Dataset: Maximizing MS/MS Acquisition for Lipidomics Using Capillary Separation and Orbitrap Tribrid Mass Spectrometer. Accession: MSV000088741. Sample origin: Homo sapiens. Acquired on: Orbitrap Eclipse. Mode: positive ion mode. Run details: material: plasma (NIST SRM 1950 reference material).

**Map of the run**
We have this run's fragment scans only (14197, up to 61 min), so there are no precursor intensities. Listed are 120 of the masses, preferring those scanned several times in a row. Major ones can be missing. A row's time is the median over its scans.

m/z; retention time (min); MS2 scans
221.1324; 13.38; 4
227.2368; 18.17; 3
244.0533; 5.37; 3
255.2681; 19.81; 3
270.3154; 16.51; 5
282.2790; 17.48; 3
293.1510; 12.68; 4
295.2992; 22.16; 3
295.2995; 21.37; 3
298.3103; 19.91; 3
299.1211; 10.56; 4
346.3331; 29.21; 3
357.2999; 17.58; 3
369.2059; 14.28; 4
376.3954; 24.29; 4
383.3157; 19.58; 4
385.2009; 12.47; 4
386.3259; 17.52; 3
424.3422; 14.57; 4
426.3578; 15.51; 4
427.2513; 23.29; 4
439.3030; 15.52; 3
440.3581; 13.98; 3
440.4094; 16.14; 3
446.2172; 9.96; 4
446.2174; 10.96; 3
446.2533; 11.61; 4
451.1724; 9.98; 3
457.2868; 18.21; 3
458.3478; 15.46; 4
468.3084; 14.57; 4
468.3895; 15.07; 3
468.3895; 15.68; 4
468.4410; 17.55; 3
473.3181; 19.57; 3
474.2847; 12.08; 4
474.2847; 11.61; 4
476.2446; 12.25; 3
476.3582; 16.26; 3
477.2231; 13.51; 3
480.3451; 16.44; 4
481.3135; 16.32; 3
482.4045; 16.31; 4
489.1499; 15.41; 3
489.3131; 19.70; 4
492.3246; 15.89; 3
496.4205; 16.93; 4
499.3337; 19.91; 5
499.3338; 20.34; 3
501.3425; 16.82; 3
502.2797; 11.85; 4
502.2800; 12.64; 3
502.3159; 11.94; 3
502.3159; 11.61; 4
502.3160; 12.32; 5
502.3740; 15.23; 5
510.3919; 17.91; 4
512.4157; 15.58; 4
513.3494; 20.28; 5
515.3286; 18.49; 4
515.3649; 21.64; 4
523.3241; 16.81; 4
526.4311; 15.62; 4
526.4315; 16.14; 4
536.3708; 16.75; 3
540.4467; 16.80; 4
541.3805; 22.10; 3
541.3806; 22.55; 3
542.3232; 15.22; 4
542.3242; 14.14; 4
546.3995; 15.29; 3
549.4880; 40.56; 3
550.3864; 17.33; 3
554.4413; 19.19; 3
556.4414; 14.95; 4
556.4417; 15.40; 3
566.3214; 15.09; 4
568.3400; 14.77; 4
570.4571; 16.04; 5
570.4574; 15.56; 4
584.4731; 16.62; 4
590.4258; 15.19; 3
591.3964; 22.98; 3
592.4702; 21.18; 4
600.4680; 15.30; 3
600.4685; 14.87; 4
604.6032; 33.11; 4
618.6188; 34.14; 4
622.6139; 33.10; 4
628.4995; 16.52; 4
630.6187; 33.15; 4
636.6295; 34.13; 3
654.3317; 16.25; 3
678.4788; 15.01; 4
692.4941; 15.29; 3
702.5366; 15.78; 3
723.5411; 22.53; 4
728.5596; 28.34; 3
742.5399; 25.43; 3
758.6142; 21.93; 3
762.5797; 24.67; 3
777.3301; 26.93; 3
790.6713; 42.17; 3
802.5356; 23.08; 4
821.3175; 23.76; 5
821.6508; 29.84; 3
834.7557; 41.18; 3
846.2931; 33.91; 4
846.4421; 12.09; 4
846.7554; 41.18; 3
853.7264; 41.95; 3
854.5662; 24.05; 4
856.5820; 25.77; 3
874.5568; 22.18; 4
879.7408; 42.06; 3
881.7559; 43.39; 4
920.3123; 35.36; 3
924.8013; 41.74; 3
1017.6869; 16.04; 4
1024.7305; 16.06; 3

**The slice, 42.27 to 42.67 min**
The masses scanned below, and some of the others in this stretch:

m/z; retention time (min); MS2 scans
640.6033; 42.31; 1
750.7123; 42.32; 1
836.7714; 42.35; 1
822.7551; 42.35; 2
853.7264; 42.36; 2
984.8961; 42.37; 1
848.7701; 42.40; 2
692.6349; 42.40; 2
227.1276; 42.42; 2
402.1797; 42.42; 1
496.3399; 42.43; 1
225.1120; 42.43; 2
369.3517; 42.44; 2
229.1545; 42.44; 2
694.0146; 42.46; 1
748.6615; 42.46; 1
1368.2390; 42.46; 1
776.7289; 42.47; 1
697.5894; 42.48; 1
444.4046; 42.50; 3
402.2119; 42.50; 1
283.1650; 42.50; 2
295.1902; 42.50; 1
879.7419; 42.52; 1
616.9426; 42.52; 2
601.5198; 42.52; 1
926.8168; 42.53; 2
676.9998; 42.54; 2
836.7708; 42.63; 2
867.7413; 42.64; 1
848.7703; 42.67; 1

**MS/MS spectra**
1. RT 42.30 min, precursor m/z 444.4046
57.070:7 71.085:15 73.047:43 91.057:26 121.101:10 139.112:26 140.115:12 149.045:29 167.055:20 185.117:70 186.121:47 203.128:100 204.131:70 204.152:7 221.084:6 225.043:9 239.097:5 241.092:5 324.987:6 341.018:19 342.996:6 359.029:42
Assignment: Ion C26H54NO4+, likely [M+NH4]+ of C26H50O4; structure open. Much of the strong signal is not assigned to this ion.

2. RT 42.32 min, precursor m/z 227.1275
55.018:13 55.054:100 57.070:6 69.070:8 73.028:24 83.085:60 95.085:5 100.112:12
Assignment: Ion C12H19O4+, likely [M+H]+ of C12H18O4; structure open. Estimated probability 0.97.
Peaks:
  55.018 = C3H3O+
  55.054 = C4H7+
  57.070 = C4H9+
  69.070 = C5H9+
  73.028 = C3H5O2+
  83.085 = C6H11+
  95.085 = C7H11+
Chance of each structure for C12H18O4 [M+H]+:
  1,6-Bis(acryloyloxy)hexane, C=CC(=O)OCCCCCCOC(=O)C=C, p=48%
  (3-methyl-5-prop-2-enoyloxypentyl) prop-2-enoate, C=CC(=O)OCCC(C)CCOC(=O)C=C, p=7%
  2-prop-2-enoyloxyhexyl prop-2-enoate, C=CC(=O)OCC(CCCC)OC(=O)C=C, p=4%
  5-prop-2-enoyloxyhexyl prop-2-enoate, C=CC(=O)OCCCCC(C)OC(=O)C=C, p=4%
  something else, p=37%

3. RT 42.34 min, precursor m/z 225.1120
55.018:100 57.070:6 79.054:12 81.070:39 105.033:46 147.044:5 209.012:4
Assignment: Composition C12H17O4+; not identified further. Estimated probability 0.99.
Peaks:
  55.018 = C3H3O+
  57.070 = C4H9+
  79.054 = C6H7+
  81.070 = C6H9+
  105.033 = C7H5O+
  147.044 = C9H7O2+

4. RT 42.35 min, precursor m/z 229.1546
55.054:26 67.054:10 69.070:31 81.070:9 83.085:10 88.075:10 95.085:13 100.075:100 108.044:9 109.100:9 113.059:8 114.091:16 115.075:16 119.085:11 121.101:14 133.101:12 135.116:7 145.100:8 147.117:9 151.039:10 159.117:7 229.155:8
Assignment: Tentative composition C11H21N2O3+. This scan alone may not settle the call. Estimated probability 0.79.
Peaks:
  55.054 = C4H7+
  67.054 = C5H7+
  69.070 = C5H9+
  81.070 = C6H9+
  83.085 = C6H11+
  88.075 = C4H10NO+
  95.085 = C7H11+
  100.075 = C5H10NO+
  108.044 = C6H6NO+
  109.100 = C8H13+
  113.059 = C6H9O2+
  114.091 = C6H12NO+
  115.075 = C6H11O2+
  119.085 = C9H11+
  121.101 = C9H13+
  133.101 = C10H13+
  135.116 = C10H15+ (CH6N2O3 lost)
  229.155 = precursor

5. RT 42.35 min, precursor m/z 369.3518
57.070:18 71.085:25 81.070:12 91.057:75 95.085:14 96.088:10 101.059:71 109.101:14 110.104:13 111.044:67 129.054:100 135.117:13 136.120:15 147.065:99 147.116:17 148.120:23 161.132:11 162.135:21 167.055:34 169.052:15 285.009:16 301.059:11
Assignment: Tentative composition C27H45+. May be an in-source fragment. Much of the strong signal is not assigned to this ion.

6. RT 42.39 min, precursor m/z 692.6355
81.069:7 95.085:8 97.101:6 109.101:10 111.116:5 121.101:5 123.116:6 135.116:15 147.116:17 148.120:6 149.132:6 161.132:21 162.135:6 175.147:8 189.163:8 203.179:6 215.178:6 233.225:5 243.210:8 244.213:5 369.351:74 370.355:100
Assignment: Level 3: CE 20:3 | C47H78O2 | [M+NH4]+.
Peaks:
  81.069 = C6H9+
  95.085 = C7H11+
  97.101 = C7H13+
  109.101 = C8H13+
  111.116 = C8H15+
  121.101 = C9H13+
  123.116 = C9H15+
  135.116 = C10H15+
  147.116 = C11H15+
  149.132 = C11H17+
  161.132 = C12H17+
  175.147 = C13H19+
  189.163 = C14H21+
  203.179 = C15H23+
  215.178 = C16H23+
  233.225 = C17H29+
  243.210 = C18H27+
  369.351 = C27H45+

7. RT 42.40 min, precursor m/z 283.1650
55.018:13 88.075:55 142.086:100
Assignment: Tentative composition C14H23N2O4+. Estimated probability 0.74.
Peaks:
  55.018 = C3H3O+
  88.075 = C4H10NO+
  142.086 = C7H12NO2+

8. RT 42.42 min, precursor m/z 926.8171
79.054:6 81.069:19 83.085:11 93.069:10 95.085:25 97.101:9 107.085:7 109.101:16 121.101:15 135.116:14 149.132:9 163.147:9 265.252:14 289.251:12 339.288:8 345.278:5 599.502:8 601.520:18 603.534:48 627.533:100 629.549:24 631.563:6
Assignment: Level 3: TG 56:5 | C59H104O6 | [M+NH4]+.
Peaks:
  79.054 = C6H7+
  81.069 = C6H9+
  83.085 = C6H11+
  93.069 = C7H9+
  95.085 = C7H11+
  97.101 = C7H13+
  107.085 = C8H11+
  109.101 = C8H13+
  121.101 = C9H13+
  135.116 = C10H15+
  149.132 = C11H17+
  163.147 = C12H19+
  265.252 = C18H33O+
  289.251 = C20H33O+
  339.288 = C21H39O3+
  345.278 = C23H37O2+
  599.502 = C39H67O4+
  603.534 = C39H71O4+
  627.533 = C41H71O4+
  629.549 = C41H73O4+
  631.563 = C41H75O4+

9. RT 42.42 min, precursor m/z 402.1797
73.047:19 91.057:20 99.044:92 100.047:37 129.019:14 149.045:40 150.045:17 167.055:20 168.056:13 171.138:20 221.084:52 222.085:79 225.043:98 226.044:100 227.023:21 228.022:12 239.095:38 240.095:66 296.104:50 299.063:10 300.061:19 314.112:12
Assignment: Low-mass fragments fit 171.138 C10H19O2+, 99.044 C5H7O2+.

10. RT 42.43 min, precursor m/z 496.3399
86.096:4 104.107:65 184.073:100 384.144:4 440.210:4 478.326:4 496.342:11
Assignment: lysophosphatidylcholine; LPC 16:0; C24H50NO7P; [M+H]+.
Peaks:
  86.096 = C5H12N+
  104.107 = C5H14NO+
  184.073 = C5H15NO4P+
  496.342 = precursor

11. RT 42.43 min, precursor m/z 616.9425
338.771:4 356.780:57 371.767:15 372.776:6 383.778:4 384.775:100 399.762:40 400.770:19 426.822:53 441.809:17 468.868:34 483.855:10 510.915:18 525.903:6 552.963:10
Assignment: Reads as inorganic or metal-containing ion. Estimated probability 0.80.

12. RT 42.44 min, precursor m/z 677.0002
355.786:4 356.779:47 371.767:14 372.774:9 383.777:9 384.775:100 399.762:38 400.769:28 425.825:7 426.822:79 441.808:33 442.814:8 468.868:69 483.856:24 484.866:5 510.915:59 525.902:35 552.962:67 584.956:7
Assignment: Reads as inorganic or metal-containing ion. Estimated probability 0.80.

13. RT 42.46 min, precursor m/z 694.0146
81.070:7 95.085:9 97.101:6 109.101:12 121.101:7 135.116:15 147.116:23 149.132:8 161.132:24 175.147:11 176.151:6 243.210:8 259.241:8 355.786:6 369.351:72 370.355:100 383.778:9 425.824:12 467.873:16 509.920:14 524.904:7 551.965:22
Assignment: Low-mass fragments fit 161.132 C12H17+, 149.132 C11H17+, 147.116 C11H15+, 135.116 C10H15+, 121.101 C9H13+, 109.101 C8H13+, 97.101 C7H13+, 95.085 C7H11+, 81.070 C6H9+.

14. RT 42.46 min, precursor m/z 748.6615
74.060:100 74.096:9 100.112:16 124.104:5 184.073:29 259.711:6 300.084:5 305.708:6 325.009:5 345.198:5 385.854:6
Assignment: Low-mass fragments fit 100.112 C6H14N+, 74.096 C4H12N+, 74.060 C3H8NO+.

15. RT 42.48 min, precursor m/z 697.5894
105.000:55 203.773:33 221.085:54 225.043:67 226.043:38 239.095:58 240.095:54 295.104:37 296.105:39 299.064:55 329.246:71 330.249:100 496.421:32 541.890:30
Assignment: Comes out with scan 6, and the two masses fit one molecule, C47H78O2, as [M+NH4]+ there and [M+Na]+ here. So this ion is probably C47H78NaO2+.

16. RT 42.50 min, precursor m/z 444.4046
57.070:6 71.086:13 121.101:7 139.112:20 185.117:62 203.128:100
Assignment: Composition C26H54NO4+; not identified further. Estimated probability 1.00.
Peaks:
  57.070 = C4H9+
  71.086 = C5H11+
  121.101 = C9H13+
  139.112 = C9H15O+
  185.117 = C10H17O3+
  203.128 = C10H19O4+

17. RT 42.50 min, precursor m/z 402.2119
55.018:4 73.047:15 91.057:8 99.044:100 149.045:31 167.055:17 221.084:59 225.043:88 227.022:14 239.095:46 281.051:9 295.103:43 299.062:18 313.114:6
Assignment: Reads as siloxane background ion. Estimated probability 0.95.

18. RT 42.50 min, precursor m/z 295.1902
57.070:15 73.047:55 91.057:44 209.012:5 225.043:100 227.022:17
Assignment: Reads as siloxane background ion. Estimated probability 0.95.

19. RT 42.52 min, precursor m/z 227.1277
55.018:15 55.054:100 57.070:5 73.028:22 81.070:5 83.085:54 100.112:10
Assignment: Composition C12H19O4+; not identified further. Estimated probability 1.00.
Peaks:
  55.018 = C3H3O+
  55.054 = C4H7+
  57.070 = C4H9+
  73.028 = C3H5O2+
  81.070 = C6H9+
  83.085 = C6H11+

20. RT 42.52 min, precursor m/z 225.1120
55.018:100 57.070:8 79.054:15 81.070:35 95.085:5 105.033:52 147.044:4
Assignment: Composition C12H17O4+; not identified further. Estimated probability 0.99.
Peaks:
  55.018 = C3H3O+
  57.070 = C4H9+
  79.054 = C6H7+
  81.070 = C6H9+
  95.085 = C7H11+
  105.033 = C7H5O+
  147.044 = C9H7O2+

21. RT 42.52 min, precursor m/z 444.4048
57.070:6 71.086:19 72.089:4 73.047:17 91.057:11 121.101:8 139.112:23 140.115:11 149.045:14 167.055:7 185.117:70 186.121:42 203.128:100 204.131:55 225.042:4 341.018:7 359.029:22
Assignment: Ion C26H54NO4+, likely [M+NH4]+ of C26H50O4; structure open. Estimated probability 0.98. Class: Fatty Acyls.
Peaks:
  57.070 = C4H9+
  71.086 = C5H11+
  121.101 = C9H13+
  139.112 = C9H15O+
  185.117 = C10H17O3+
  203.128 = C10H19O4+

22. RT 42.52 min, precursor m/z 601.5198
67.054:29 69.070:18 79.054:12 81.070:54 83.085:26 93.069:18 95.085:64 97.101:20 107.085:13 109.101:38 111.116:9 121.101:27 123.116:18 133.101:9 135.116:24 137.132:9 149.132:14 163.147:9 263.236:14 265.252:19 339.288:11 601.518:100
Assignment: Composition C39H69O4+; not identified further. Estimated probability 0.99.
Peaks:
  67.054 = C5H7+
  69.070 = C5H9+
  79.054 = C6H7+
  81.070 = C6H9+
  83.085 = C6H11+
  93.069 = C7H9+
  95.085 = C7H11+
  97.101 = C7H13+
  107.085 = C8H11+
  109.101 = C8H13+
  111.116 = C8H15+
  121.101 = C9H13+
  123.116 = C9H15+
  133.101 = C10H13+
  135.116 = C10H15+
  137.132 = C10H17+
  149.132 = C11H17+
  163.147 = C12H19+
  263.236 = C18H31O+
  265.252 = C18H33O+
  339.288 = C21H39O3+
  601.518 = precursor

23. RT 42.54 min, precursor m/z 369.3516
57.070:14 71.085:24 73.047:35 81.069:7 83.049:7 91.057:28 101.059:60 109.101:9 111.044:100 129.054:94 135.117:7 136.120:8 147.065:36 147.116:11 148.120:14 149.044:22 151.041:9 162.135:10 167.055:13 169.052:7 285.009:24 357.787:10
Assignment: Tentative composition C27H45+. The call may need more than this one scan. Much of the strong signal is not assigned to this ion.

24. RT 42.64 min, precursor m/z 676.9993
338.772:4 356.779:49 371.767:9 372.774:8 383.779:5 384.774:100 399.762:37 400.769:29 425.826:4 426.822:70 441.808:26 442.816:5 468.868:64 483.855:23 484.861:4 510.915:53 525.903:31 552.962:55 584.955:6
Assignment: Reads as inorganic or metal-containing ion. Estimated probability 0.80.

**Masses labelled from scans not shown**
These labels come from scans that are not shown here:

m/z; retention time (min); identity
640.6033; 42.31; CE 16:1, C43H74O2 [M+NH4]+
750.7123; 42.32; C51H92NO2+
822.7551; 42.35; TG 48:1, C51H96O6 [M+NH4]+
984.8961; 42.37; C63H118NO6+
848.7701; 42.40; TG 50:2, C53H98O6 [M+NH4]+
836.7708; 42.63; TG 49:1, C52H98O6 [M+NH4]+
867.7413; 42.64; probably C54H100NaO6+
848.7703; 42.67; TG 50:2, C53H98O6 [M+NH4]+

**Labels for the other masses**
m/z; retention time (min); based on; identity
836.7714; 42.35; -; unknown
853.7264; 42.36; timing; probably [M+Na]+ of the molecule that gives 848.7701 (TG 50:2)
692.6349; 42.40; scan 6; CE 20:3, C47H78O2 [M+NH4]+
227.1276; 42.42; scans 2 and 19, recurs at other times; probably C12H18O4 [M+H]+ (perhaps background, or a peak's tail)
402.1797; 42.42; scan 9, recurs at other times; unknown (perhaps background, or a peak's tail)
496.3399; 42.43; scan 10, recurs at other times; LPC 16:0, C24H50NO7P [M+H]+ (perhaps background, or a peak's tail)
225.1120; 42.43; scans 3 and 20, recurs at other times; C12H17O4+ (perhaps background, or a peak's tail)
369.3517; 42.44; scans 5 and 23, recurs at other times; tentatively C27H45+ (the spectrum may be mixed) (perhaps background, or a peak's tail)
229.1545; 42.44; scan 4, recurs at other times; tentatively C11H21N2O3+ (perhaps background, or a peak's tail)
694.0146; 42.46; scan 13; unknown
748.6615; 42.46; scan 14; unknown
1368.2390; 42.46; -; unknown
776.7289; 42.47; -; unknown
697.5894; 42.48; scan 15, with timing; probably [M+Na]+ of the molecule that gives 692.6349 (CE 20:3)
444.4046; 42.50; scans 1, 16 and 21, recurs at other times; probably C26H50O4 [M+NH4]+ (the spectrum may be mixed) (perhaps background, or a peak's tail)
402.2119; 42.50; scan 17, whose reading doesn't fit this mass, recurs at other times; unknown (perhaps background, or a peak's tail)
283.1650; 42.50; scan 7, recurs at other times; tentatively C14H23N2O4+ (perhaps background, or a peak's tail)
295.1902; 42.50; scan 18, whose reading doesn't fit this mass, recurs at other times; unknown (perhaps background, or a peak's tail)
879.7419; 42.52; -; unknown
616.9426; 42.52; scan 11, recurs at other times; probably an inorganic or metal-containing ion (perhaps background, or a peak's tail)
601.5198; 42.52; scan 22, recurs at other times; C39H69O4+ (perhaps background, or a peak's tail)
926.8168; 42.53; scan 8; TG 56:5, C59H104O6 [M+NH4]+
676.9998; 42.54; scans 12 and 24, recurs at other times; probably an inorganic or metal-containing ion (perhaps background, or a peak's tail)

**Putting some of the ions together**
- At 42.40 min, 2 masses probably come from one molecule, TG 50:2 (C53H98O6): 848.7701 [M+NH4]+ and 853.7264 [M+Na]+.
- At 42.40 min, 2 masses probably come from one molecule, CE 20:3 (C47H78O2): 692.6349 [M+NH4]+ and 697.5894 [M+Na]+.